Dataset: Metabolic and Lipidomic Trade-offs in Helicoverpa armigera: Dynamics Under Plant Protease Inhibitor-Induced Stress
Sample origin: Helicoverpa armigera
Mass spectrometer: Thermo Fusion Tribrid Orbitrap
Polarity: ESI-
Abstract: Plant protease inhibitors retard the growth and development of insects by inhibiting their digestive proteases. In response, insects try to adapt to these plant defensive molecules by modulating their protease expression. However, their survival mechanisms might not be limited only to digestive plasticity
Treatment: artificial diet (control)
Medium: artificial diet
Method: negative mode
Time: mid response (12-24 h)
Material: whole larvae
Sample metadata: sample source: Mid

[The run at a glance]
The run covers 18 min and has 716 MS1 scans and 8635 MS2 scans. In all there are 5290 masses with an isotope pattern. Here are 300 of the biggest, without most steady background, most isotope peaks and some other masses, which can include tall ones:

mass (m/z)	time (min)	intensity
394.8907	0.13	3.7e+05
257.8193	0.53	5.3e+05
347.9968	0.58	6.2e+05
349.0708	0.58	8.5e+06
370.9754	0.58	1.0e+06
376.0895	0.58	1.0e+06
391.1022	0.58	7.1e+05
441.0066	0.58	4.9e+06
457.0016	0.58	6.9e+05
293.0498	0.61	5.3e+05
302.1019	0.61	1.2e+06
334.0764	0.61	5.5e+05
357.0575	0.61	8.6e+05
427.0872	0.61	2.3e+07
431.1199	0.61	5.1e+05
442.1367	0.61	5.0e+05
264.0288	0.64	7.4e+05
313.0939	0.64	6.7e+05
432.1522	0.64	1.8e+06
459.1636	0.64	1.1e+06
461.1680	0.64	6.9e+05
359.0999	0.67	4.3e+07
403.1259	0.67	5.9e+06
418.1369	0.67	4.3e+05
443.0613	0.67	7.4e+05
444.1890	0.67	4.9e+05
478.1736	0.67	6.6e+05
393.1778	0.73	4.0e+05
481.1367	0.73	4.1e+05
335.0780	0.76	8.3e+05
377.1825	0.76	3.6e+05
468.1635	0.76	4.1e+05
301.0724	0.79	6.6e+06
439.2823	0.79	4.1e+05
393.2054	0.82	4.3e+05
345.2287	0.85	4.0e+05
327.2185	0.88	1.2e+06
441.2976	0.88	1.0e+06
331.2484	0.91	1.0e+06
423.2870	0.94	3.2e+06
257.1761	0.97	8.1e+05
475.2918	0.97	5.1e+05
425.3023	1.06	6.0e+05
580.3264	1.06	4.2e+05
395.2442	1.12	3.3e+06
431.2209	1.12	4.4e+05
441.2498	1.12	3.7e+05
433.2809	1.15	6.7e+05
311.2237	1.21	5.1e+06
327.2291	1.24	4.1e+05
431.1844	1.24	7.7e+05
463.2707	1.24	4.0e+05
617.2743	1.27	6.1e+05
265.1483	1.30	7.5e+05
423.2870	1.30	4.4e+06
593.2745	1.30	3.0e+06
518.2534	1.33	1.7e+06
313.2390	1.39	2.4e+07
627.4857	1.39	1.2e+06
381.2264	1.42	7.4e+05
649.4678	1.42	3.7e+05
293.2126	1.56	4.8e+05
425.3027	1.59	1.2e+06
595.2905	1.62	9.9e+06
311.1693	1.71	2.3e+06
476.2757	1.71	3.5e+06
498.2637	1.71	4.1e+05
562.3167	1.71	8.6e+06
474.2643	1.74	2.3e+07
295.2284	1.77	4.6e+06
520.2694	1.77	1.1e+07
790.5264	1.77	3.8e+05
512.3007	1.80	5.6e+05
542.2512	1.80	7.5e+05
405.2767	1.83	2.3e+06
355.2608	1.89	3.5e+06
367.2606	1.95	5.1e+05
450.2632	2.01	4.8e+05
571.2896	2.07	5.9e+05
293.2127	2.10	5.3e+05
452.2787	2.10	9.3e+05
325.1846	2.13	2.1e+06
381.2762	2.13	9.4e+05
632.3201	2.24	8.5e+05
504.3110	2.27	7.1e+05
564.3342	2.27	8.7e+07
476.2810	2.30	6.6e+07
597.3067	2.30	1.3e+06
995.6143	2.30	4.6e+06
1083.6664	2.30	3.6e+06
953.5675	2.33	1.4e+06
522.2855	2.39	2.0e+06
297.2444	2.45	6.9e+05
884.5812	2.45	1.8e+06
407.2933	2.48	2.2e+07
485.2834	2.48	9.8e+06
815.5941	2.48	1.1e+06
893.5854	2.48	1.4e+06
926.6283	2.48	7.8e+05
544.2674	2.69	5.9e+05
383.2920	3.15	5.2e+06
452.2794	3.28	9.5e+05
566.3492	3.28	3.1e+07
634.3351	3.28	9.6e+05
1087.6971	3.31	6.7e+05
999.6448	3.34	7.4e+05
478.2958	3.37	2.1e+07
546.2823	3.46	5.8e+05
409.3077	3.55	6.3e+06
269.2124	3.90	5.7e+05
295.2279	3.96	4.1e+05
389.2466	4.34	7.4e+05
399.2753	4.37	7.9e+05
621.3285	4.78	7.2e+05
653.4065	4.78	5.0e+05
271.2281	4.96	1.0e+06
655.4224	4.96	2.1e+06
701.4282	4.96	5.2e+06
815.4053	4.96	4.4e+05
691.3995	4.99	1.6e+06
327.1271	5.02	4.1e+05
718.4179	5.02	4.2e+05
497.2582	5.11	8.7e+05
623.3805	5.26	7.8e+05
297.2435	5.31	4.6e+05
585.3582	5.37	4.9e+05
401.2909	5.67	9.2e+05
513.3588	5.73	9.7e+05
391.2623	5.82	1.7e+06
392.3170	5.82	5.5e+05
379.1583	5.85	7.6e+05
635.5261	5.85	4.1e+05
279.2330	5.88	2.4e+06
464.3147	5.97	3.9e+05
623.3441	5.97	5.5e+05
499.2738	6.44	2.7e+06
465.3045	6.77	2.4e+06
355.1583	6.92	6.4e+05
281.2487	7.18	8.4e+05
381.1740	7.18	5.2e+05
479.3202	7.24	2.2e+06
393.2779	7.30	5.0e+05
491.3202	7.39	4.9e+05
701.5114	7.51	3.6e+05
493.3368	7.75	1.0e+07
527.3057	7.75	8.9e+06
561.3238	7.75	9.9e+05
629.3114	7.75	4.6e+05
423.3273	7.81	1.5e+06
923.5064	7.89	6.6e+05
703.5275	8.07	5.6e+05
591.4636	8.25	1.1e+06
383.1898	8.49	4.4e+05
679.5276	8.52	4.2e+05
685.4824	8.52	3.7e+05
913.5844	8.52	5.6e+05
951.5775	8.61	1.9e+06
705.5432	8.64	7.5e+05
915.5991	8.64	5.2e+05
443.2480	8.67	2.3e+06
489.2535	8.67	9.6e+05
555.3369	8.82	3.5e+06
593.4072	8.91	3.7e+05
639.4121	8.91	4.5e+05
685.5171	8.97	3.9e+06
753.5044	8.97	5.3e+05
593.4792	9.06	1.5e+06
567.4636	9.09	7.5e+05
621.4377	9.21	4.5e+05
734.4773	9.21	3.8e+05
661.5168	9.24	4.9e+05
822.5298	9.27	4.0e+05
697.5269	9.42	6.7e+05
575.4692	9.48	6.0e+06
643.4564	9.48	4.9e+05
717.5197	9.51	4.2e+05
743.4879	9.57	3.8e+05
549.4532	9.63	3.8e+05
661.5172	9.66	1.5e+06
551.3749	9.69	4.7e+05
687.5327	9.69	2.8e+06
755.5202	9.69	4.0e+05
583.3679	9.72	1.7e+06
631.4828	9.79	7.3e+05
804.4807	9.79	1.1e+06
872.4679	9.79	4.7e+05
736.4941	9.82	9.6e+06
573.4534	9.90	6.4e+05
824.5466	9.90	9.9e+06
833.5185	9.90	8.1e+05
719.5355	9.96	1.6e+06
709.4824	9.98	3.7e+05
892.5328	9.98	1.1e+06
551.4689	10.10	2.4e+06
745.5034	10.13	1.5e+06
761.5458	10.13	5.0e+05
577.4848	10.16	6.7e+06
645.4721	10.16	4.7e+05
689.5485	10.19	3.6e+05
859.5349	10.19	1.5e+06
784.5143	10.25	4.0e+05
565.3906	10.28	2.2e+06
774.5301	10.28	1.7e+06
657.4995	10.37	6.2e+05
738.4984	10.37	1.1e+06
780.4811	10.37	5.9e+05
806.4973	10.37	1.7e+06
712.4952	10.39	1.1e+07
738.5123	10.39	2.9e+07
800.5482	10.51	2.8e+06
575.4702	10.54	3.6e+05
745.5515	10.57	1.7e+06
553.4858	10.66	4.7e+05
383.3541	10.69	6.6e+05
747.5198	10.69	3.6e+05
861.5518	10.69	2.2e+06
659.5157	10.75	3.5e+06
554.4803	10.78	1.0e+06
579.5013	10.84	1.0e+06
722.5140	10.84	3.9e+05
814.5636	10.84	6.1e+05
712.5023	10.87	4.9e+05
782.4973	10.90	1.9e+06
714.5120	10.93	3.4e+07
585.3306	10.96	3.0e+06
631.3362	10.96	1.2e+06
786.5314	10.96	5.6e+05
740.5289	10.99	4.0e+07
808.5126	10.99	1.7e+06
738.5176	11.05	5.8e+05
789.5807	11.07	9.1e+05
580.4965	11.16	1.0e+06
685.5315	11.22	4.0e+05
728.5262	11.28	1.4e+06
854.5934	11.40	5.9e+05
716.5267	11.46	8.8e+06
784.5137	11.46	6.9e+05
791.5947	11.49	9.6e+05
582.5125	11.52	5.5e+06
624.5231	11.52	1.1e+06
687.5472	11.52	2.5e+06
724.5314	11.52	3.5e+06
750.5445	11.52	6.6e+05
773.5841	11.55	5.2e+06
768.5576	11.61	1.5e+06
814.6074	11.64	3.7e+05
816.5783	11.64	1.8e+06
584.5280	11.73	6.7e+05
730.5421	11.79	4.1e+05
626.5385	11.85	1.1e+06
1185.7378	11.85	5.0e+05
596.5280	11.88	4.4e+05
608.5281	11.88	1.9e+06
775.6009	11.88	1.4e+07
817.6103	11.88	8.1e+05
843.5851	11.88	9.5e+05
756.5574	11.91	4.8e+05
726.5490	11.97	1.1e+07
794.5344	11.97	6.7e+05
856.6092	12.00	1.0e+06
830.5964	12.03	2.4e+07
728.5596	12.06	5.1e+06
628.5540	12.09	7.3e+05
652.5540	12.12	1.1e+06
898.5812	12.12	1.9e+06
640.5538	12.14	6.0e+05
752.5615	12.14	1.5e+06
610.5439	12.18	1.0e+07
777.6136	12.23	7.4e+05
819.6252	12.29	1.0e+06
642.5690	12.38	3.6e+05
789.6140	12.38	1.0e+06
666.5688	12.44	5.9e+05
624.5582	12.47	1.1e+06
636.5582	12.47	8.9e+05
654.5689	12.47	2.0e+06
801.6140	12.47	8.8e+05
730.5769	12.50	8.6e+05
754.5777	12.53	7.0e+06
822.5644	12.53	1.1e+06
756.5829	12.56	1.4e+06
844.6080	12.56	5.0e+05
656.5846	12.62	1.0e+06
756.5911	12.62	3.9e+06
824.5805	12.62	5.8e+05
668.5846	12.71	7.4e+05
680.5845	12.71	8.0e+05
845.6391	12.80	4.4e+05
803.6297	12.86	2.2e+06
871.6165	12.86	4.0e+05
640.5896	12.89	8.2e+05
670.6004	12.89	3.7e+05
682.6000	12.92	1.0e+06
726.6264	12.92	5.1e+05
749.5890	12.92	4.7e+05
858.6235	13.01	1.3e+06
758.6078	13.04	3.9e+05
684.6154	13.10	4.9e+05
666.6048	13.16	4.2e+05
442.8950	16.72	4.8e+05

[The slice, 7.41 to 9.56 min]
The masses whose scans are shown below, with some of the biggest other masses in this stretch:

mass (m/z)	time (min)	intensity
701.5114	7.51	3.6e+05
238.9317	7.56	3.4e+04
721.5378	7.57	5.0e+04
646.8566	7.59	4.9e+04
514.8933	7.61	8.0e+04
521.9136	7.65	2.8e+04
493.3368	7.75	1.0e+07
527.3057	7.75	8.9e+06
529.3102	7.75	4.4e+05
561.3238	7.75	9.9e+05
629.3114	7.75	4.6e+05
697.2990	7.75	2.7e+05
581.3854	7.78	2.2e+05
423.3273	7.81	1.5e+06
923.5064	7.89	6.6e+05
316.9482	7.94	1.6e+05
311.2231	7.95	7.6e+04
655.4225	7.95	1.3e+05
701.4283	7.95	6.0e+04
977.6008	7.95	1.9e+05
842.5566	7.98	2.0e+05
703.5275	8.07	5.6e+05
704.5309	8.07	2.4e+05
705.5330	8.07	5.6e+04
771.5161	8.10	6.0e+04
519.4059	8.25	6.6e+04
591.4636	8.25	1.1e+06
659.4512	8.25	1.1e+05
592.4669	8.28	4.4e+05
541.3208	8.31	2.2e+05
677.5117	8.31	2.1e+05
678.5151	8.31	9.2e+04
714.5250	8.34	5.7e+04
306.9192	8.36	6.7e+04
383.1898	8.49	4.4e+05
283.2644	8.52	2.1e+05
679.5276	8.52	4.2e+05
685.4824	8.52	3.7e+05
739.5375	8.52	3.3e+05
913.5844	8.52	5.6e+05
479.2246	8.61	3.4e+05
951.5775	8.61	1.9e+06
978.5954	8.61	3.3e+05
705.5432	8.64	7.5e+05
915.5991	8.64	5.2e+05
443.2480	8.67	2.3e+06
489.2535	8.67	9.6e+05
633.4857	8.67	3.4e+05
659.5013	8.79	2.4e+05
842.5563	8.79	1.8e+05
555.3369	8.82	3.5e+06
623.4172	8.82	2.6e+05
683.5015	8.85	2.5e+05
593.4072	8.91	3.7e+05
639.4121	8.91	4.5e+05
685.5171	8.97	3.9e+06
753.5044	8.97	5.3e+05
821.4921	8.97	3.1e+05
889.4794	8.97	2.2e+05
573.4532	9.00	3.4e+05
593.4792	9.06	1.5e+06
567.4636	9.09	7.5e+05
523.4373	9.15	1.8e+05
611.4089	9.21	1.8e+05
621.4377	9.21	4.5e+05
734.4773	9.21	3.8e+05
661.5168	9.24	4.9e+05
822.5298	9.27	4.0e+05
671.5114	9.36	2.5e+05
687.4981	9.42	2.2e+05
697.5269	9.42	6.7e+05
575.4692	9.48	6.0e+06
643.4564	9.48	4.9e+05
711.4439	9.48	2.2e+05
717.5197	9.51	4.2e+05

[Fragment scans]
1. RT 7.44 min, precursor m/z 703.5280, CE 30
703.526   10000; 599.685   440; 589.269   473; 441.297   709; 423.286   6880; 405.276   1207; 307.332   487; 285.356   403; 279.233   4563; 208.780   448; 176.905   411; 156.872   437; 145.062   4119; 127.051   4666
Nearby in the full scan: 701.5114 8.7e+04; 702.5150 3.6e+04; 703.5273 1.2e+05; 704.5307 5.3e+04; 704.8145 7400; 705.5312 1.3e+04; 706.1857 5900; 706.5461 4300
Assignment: Best ion formula, uncertain: C41H71N2O7-. Estimated probability 0.74.
Peak formulas, by exact mass:
  127.051 C5H7N2O2-
  145.062 C5H9N2O3-
  279.233 C18H31O2-
  405.276 C23H37N2O4-
  423.286 C23H39N2O5-
  441.297 C23H41N2O6-
  703.526 C41H71N2O7- precursor

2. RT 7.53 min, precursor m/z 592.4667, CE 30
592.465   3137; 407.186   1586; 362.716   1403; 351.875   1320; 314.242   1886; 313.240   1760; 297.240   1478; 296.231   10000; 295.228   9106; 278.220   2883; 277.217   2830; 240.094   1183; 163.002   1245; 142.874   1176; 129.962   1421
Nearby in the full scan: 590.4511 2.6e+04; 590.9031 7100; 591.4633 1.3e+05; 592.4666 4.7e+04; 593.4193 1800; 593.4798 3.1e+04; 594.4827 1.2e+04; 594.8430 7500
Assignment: Best ion formula, uncertain: C36H63O6-. The selected precursor is its M+1 isotope peak.

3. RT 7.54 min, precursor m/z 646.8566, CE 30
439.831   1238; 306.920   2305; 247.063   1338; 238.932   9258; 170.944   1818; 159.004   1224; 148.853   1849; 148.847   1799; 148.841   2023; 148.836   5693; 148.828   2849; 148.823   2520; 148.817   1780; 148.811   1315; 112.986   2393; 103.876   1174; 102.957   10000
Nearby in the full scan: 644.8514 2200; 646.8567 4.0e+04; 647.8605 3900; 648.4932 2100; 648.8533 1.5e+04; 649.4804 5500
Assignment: Reads as inorganic or metal-containing ion. Estimated probability 0.80.

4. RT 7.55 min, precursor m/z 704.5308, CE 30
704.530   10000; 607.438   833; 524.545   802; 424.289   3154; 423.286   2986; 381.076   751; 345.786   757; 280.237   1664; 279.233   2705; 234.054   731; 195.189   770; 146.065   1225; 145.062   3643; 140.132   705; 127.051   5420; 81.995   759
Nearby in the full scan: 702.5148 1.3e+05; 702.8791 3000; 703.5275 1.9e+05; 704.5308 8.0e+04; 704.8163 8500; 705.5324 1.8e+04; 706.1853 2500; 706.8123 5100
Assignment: Best ion formula, uncertain: C41H71N2O7-. The selected precursor is its M+1 isotope peak. Estimated probability 0.86.

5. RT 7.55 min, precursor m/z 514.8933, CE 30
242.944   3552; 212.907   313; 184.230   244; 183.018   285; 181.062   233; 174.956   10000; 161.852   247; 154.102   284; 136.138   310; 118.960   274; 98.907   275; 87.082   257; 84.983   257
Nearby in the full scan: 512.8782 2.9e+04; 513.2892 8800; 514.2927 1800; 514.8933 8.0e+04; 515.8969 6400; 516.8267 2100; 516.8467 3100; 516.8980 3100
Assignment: Reads as inorganic or metal-containing ion. Estimated probability 0.80.

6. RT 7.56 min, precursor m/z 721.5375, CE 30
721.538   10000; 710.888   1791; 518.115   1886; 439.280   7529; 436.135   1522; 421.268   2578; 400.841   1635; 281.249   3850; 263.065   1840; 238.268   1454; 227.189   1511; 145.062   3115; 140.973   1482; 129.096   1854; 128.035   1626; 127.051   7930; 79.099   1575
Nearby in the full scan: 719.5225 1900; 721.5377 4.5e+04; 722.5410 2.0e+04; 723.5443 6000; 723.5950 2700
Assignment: Best ion formula, uncertain: C41H73N2O8-. Estimated probability 0.64.
Peak formulas, by exact mass:
  127.051 C5H7N2O2-
  128.035 C5H6NO3-
  145.062 C5H9N2O3-
  263.065 C9H13NO8-•
  281.249 C18H33O2-
  439.280 C23H39N2O6-
  721.538 C41H73N2O8- precursor

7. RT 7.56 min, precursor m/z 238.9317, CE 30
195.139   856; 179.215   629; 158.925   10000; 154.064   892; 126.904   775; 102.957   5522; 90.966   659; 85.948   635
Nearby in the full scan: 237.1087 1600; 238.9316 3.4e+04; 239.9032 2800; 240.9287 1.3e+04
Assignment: Reads as inorganic or metal-containing ion. This scan alone may not settle the call. Estimated probability 0.78.

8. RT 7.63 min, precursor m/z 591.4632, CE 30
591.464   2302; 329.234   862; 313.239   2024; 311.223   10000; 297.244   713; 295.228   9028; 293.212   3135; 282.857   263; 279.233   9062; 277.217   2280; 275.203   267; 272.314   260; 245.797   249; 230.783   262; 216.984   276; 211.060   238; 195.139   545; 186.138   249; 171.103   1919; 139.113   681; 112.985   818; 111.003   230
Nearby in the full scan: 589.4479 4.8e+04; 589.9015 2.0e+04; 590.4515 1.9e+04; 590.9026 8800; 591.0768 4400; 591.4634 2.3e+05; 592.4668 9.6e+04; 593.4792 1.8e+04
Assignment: Composition C36H63O6-; not identified further. Estimated probability 0.99. Likely class: Fatty Acyls.
Peak formulas, by exact mass:
  139.113 C9H15O-
  171.103 C9H15O3-
  195.139 C12H19O2-
  277.217 C18H29O2-
  279.233 C18H31O2-
  293.212 C18H29O3-
  295.228 C18H31O3-
  297.244 C18H33O3-
  311.223 C18H31O4-
  313.239 C18H33O4-
  329.234 C18H33O5-
  591.464 C36H63O6- precursor

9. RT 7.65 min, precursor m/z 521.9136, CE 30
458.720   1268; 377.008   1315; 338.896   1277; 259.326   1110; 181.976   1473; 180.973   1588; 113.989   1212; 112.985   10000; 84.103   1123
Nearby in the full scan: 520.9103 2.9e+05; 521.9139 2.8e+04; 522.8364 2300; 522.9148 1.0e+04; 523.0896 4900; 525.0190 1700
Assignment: Reads as inorganic or metal-containing ion. This scan alone may not settle the call. Estimated probability 0.78.

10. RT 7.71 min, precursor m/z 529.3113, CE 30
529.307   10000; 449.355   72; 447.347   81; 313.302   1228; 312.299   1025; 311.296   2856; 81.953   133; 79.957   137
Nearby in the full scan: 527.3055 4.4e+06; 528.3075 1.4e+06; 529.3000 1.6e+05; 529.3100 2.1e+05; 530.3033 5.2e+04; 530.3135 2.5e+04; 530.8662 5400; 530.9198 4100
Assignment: Best ion formula, uncertain: C28H47O7S-. The selected precursor is its M+2 isotope peak. Estimated probability 0.67.

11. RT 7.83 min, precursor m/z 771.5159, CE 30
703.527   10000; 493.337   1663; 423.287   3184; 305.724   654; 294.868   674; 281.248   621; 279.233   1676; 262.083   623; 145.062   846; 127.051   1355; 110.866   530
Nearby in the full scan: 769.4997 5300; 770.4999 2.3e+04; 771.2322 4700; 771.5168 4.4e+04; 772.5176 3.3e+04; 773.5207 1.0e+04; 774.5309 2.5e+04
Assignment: Formula: undetermined. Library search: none.

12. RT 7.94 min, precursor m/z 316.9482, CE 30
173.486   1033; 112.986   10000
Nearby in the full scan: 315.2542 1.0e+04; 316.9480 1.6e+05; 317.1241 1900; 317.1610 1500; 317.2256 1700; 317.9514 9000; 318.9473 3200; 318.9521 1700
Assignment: Reads as inorganic or metal-containing ion. This scan alone may not settle the call. Estimated probability 0.78.

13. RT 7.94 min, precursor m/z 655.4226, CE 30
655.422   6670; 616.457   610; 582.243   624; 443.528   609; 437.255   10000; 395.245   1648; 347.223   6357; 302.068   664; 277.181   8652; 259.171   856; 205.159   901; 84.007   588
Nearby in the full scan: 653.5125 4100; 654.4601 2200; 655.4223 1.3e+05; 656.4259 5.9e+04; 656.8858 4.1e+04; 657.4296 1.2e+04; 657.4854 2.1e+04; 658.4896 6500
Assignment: Tentatively CC(C)(C)c1cc(CCC(=O)OCC(CO)(CO)COC(=O)CCc2cc(C(C)(C)C)c(O)c(C(C)(C)C)c2)cc(C(C)(C)C)c1O or a related isomer (C39H60O8, [M-H]-). Estimated probability 0.53. Likely class: Benzene and substituted derivatives.
Peak formulas, by exact mass:
  205.159 C14H21O-
  259.171 C17H23O2-
  277.181 C17H25O3-
  347.223 C21H31O4-
  395.245 C22H35O6-
  437.255 C24H37O7-
  655.422 C39H59O8- precursor
Candidates for C39H60O8 [M-H]-, with the chance of each:
  CC(C)(C)c1cc(CCC(=O)OCC(CO)(CO)COC(=O)CCc2cc(C(C)(C)C)c(O)c(C(C)(C)C)c2)cc(C(C)(C)C)c1O (38%)
  something else (62%)

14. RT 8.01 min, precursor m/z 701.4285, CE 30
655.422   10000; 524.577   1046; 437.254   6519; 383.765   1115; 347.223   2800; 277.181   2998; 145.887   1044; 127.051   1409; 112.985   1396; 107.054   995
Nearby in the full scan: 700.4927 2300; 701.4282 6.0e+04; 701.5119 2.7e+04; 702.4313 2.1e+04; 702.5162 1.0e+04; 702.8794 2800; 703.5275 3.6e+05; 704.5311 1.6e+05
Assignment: Elutes with scan 13, and together they fit one molecule, C39H60O8, as [M-H]- there and [M+HCOO]- here. So this ion is probably C40H61O10-.
Peak formulas, by exact mass:
  277.181 C17H25O3-
  347.223 C21H31O4-
  437.254 C24H37O7-
  655.422 C39H59O8-

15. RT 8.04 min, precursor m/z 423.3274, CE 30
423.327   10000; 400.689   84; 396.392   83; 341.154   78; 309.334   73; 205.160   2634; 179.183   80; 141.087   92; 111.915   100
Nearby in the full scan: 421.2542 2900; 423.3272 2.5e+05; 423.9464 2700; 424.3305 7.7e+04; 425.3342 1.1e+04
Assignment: Ion C29H43O2-, likely [M-H]- of C29H44O2; structure open. Estimated probability 0.91.
Peak formulas, by exact mass:
  205.160 C14H21O-
  423.327 C29H43O2- precursor
Candidates for C29H44O2 [M-H]-, with the chance of each:
  CC(C)(C)c1cc(Cc2cc(C(C)(C)C)cc(C(C)(C)C)c2O)c(O)c(C(C)(C)C)c1 (14%)
  Antioxidant 702, CC(C)(C)c1cc(Cc2cc(C(C)(C)C)c(O)c(C(C)(C)C)c2)cc(C(C)(C)C)c1O (8%)
  2-[(2-hydroxy-4-octylphenyl)methyl]-5-octylphenol, CCCCCCCCc1ccc(Cc2ccc(CCCCCCCC)cc2O)c(O)c1 (5%)
  CC(C)CCCCCc1ccc(O)c(Cc2cc(CCCCCC(C)C)ccc2O)c1 (5%)
  CCCCCCCc1cc(C)cc(Cc2cc(C)cc(CCCCCCC)c2O)c1O (5%)
  something else (63%)

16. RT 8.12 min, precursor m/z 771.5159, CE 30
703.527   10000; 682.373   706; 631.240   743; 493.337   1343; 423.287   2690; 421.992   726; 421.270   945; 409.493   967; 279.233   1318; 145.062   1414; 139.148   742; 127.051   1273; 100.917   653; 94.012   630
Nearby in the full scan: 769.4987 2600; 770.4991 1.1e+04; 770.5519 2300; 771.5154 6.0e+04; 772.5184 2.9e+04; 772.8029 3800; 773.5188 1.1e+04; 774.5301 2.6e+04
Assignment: Best ion formula, uncertain: C42H72N2NaO9-. Another ion of the same compound would help confirm this. Estimated probability 0.64.
Peak formulas, by exact mass:
  127.051 C5H7N2O2-
  145.062 C5H9N2O3-
  279.233 C18H31O2-
  493.337 C25H49O9-

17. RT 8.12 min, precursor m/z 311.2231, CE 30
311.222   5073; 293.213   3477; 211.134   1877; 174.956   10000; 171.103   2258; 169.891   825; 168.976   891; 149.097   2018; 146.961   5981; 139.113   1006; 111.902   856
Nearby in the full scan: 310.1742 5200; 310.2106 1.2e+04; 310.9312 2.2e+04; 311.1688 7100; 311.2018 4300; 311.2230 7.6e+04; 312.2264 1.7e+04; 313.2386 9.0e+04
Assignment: Best ion formula, uncertain: C18H31O4-. Possibly formed in the source.

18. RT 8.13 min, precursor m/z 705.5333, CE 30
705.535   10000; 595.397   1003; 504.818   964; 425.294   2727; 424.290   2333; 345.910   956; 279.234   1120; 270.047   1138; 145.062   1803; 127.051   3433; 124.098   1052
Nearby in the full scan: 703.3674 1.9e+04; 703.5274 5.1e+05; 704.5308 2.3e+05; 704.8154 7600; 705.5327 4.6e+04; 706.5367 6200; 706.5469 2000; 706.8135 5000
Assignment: Best ion formula, uncertain: C41H71N2O7-. The selected precursor is its M+2 isotope peak. Estimated probability 0.68.

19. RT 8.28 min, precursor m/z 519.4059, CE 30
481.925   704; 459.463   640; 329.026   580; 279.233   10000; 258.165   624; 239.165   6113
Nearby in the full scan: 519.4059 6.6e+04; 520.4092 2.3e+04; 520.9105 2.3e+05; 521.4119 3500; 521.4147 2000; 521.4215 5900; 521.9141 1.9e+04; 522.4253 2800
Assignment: Composition C32H55O5-; not identified further. Estimated probability 0.91.
Peak formulas, by exact mass:
  239.165 C14H23O3-
  279.233 C18H31O2-

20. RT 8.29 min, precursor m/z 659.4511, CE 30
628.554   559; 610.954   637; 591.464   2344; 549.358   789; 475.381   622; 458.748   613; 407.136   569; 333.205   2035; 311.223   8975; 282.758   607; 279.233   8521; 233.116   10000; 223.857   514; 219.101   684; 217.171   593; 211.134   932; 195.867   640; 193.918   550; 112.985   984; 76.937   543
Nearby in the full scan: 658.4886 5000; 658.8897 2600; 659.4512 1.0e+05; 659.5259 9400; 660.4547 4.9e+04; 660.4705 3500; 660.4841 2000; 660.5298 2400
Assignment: Composition C37H64NaO8-; not identified further. Another ion of the same compound would help confirm this. Estimated probability 0.98.
Peak formulas, by exact mass:
  112.985 C2H2NaO4-
  211.134 C12H19O3-
  219.101 C11H16NaO3-
  233.116 C12H18NaO3-
  279.233 C18H31O2-
  311.223 C18H31O4-
  333.205 C18H30NaO4-
  475.381 C30H51O4-

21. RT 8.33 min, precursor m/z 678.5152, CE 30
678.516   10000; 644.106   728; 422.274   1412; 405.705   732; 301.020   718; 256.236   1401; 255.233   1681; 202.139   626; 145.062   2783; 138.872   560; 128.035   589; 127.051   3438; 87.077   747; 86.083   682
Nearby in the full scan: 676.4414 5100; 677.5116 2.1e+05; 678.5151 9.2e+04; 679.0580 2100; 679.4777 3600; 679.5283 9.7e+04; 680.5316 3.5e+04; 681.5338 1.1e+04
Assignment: Ion C39H69N2O7-, likely [M-H]- of C39H70N2O7; structure open. Estimated probability 0.78. Likely class: Carboxylic acids and derivatives. The selected precursor is its M+1 isotope peak.

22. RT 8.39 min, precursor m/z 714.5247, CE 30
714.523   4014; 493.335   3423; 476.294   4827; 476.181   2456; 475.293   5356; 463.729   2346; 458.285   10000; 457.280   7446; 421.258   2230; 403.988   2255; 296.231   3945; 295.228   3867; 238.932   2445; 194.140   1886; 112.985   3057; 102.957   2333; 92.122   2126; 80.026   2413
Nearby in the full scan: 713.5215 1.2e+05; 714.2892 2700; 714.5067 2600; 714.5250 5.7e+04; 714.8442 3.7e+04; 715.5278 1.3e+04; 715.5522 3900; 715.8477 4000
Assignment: Best ion formula, uncertain: C40H73O10-. The selected precursor is its M+1 isotope peak.

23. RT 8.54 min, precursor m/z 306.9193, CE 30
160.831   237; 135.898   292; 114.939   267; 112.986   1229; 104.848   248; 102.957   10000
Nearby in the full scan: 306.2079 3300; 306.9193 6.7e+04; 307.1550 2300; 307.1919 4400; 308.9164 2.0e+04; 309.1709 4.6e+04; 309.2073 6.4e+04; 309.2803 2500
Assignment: Reads as inorganic or metal-containing ion. Estimated probability 0.65.

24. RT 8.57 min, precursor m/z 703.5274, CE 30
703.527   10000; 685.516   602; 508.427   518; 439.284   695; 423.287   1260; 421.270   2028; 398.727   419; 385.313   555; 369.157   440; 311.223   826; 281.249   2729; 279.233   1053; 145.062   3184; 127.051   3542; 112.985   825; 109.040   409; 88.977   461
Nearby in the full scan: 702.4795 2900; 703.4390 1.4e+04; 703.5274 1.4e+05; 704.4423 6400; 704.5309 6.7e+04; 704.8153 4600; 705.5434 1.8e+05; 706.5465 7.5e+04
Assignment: Best ion formula, uncertain: C41H71N2O7-. Estimated probability 0.66.
Peak formulas, by exact mass:
  109.040 C5H5N2O-
  127.051 C5H7N2O2-
  145.062 C5H9N2O3-
  279.233 C18H31O2-
  281.249 C18H33O2-
  311.223 C18H31O4-
  369.157 C21H23NO5-•
  385.313 C26H41O2-
  421.270 C23H37N2O5-
  423.287 C23H39N2O5-
  439.284 C23H39N2O6-
  685.516 C41H69N2O6-
  703.527 C41H71N2O7- precursor

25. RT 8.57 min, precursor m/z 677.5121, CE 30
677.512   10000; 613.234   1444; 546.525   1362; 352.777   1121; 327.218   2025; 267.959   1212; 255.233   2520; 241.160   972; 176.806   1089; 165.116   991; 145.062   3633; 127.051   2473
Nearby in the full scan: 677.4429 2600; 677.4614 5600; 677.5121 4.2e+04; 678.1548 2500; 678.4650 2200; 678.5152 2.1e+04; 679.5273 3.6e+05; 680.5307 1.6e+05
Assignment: Ion C39H69N2O7-, likely [M-H]- of C39H70N2O7; structure open. This scan alone may not settle the call. Estimated probability 0.78.
Peak formulas, by exact mass:
  127.051 C5H7N2O2-
  145.062 C5H9N2O3-
  165.116 C10H15NO-•
  241.160 C17H21O-
  255.233 C16H31O2-
  327.218 C18H31O5-
  546.525 C36H68NO2-
  677.512 C39H69N2O7- precursor

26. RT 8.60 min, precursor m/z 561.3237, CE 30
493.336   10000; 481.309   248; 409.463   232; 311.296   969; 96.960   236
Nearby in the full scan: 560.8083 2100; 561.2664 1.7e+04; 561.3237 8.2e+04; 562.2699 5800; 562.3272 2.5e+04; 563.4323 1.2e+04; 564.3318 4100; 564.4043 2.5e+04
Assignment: Tentatively beta-Sitosteryl sulfate, CCC(CCC(C)C1CCC2C3CC=C4CC(OS(=O)(=O)O)CCC4(C)C3CCC12C)C(C)C or a related isomer (C29H50O4S, [M-H+HCOONa]-). Another ion of the same compound would help confirm this. Estimated probability 0.52.
Peak formulas, by exact mass:
  311.296 C20H39O2-

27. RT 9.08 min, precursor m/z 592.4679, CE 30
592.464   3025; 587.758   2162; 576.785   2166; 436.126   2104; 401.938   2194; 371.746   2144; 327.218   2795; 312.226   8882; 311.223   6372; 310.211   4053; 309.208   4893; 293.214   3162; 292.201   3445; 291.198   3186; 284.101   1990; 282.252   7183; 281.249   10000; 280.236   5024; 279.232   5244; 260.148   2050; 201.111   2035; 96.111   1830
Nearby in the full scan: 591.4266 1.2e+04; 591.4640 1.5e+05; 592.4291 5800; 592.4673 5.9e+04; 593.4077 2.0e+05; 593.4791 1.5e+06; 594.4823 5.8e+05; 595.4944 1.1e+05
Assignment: Best ion formula, uncertain: C36H63O6-. The selected precursor is its M+1 isotope peak.

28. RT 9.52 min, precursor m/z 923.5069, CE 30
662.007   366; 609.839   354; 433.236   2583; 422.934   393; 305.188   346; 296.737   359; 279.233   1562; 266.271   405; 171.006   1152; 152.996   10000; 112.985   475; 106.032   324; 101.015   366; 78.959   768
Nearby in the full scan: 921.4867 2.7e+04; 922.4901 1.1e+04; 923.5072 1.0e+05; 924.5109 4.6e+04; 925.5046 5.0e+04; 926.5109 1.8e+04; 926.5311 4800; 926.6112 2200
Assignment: [M-H]- of C45H82O15P2: DLCL 36:4, CCCCCC=CC=CCCCCCCCCC(=O)OCC(O)COP(=O)(O)OCC(O)COP(=O)(O)OCC(O)COC(=O)CCCCCCCCC=CC=CCCCCC, or an isomer much like it. Estimated probability 0.97. Likely class: Glycerophospholipids.
Peak formulas, by exact mass:
  78.959 O3P-
  152.996 C3H6O5P-
  171.006 C3H8O6P-
  279.233 C18H31O2-
Candidates for C45H82O15P2 [M-H]-, with the chance of each:
  DLCL 36:4, CCCCCC=CC=CCCCCCCCCC(=O)OCC(O)COP(=O)(O)OCC(O)COP(=O)(O)OCC(O)COC(=O)CCCCCCCCC=CC=CCCCCC (41%)
  something else (59%)

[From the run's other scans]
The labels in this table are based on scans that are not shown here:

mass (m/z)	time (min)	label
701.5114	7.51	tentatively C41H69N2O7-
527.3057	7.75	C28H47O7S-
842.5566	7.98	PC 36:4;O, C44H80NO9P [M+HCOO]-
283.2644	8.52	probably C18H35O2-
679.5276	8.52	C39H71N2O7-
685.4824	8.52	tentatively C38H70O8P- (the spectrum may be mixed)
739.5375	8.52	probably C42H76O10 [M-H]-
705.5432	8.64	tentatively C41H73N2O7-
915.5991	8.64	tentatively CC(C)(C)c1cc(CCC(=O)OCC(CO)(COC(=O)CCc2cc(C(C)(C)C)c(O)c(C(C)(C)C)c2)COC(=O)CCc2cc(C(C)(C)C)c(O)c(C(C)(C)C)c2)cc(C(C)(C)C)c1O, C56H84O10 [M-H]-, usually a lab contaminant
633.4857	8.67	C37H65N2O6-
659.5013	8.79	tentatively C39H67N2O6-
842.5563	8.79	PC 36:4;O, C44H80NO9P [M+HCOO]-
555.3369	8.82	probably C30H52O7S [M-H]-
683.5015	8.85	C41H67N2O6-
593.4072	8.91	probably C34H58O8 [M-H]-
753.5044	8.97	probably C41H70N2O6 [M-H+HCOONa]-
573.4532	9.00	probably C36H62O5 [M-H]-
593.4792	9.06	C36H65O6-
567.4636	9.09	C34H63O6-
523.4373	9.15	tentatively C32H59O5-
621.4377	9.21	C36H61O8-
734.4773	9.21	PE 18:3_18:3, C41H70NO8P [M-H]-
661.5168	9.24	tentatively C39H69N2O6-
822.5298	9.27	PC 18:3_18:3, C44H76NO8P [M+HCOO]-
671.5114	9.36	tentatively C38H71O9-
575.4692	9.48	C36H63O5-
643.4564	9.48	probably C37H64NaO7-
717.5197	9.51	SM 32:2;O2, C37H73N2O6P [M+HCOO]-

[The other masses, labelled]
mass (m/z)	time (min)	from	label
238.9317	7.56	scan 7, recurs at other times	probably an inorganic or metal-containing ion (perhaps background, or a peak's tail)
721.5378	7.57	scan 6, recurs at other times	tentatively C41H73N2O8- (perhaps background, or a peak's tail)
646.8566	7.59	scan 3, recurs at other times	probably an inorganic or metal-containing ion (perhaps background, or a peak's tail)
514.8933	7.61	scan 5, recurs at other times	probably an inorganic or metal-containing ion (perhaps background, or a peak's tail)
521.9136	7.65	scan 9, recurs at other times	probably an inorganic or metal-containing ion (perhaps background, or a peak's tail)
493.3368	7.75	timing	probably [M-H]- of the molecule that gives 561.3238 (tentatively beta-Sitosteryl sulfate or an isomer)
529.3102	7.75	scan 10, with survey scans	probably an isotope peak of 527.3057
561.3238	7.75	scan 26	tentatively beta-Sitosteryl sulfate or an isomer, C29H50O4S [M-H+HCOONa]-
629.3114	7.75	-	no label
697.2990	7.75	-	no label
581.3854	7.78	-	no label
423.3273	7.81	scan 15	probably C29H44O2 [M-H]-
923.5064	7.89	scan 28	DLCL 36:4 or an isomer, C45H82O15P2 [M-H]-
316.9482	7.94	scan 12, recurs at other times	probably an inorganic or metal-containing ion (perhaps background, or a peak's tail)
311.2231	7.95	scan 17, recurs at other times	tentatively C18H31O4- (perhaps background, or a peak's tail)
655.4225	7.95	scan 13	tentatively CC(C)(C)c1cc(CCC(=O)OCC(CO)(CO)COC(=O)CCc2cc(C(C)(C)C)c(O)c(C(C)(C)C)c2)cc(C(C)(C)C)c1O or an isomer, C39H60O8 [M-H]-, usually a lab contaminant
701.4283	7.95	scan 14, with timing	probably [M+HCOO]- of the molecule that gives 655.4225 (C39H60O8), usually a lab contaminant
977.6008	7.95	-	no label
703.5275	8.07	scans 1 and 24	tentatively C41H71N2O7-
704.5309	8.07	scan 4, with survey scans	probably an isotope peak of 703.5275
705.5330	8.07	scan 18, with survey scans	probably an isotope peak of 703.5275
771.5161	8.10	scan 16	tentatively C42H72N2NaO9-
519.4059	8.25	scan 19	C32H55O5-
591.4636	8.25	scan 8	C36H63O6-
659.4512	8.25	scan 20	probably C37H64NaO8-
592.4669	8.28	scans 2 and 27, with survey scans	probably an isotope peak of 591.4636
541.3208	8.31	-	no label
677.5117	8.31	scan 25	probably C39H70N2O7 [M-H]-
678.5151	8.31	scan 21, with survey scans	probably an isotope peak of 677.5117
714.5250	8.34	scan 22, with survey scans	probably an isotope peak of 713.5215
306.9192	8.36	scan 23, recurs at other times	probably an inorganic or metal-containing ion (perhaps background, or a peak's tail)
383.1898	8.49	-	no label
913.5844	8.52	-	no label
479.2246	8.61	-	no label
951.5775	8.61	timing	probably [M+Cl]- of the molecule that gives 915.5991 (C56H84O10), usually a lab contaminant
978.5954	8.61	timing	probably [M+NO3]- of the molecule that gives 915.5991 (C56H84O10), usually a lab contaminant
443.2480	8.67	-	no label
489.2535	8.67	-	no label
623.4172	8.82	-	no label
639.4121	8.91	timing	probably [M+HCOO]- of the molecule that gives 593.4072 (C34H58O8)
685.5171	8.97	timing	probably [M-H]- of the molecule that gives 753.5044 (C41H70N2O6)
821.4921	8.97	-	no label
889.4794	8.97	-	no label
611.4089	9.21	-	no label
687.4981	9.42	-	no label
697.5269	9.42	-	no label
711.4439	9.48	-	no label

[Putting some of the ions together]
- At 7.75 min, 2 masses probably come from one molecule, tentatively beta-Sitosteryl sulfate or an isomer (C29H50O4S): 561.3238 [M-H+HCOONa]- and 493.3368 [M-H]-.
- At 7.95 min, 2 masses probably come from one molecule, tentatively CC(C)(C)c1cc(CCC(=O)OCC(CO)(CO)COC(=O)CCc2cc(C(C)(C)C)c(O)c(C(C)(C)C)c2)cc(C(C)(C)C)c1O or an isomer (C39H60O8), usually a lab contaminant: 655.4225 [M-H]- and 701.4283 [M+HCOO]-.
- At 8.64 min, 3 masses probably come from one molecule, tentatively CC(C)(C)c1cc(CCC(=O)OCC(CO)(COC(=O)CCc2cc(C(C)(C)C)c(O)c(C(C)(C)C)c2)COC(=O)CCc2cc(C(C)(C)C)c(O)c(C(C)(C)C)c2)cc(C(C)(C)C)c1O (C56H84O10), usually a lab contaminant: 915.5991 [M-H]-, 951.5775 [M+Cl]- and 978.5954 [M+NO3]-.
- At 8.91 min, 2 masses probably come from one molecule, C34H58O8: 593.4072 [M-H]- and 639.4121 [M+HCOO]-.
- At 8.97 min, 2 masses probably come from one molecule, C41H70N2O6: 753.5044 [M-H+HCOONa]- and 685.5171 [M-H]-.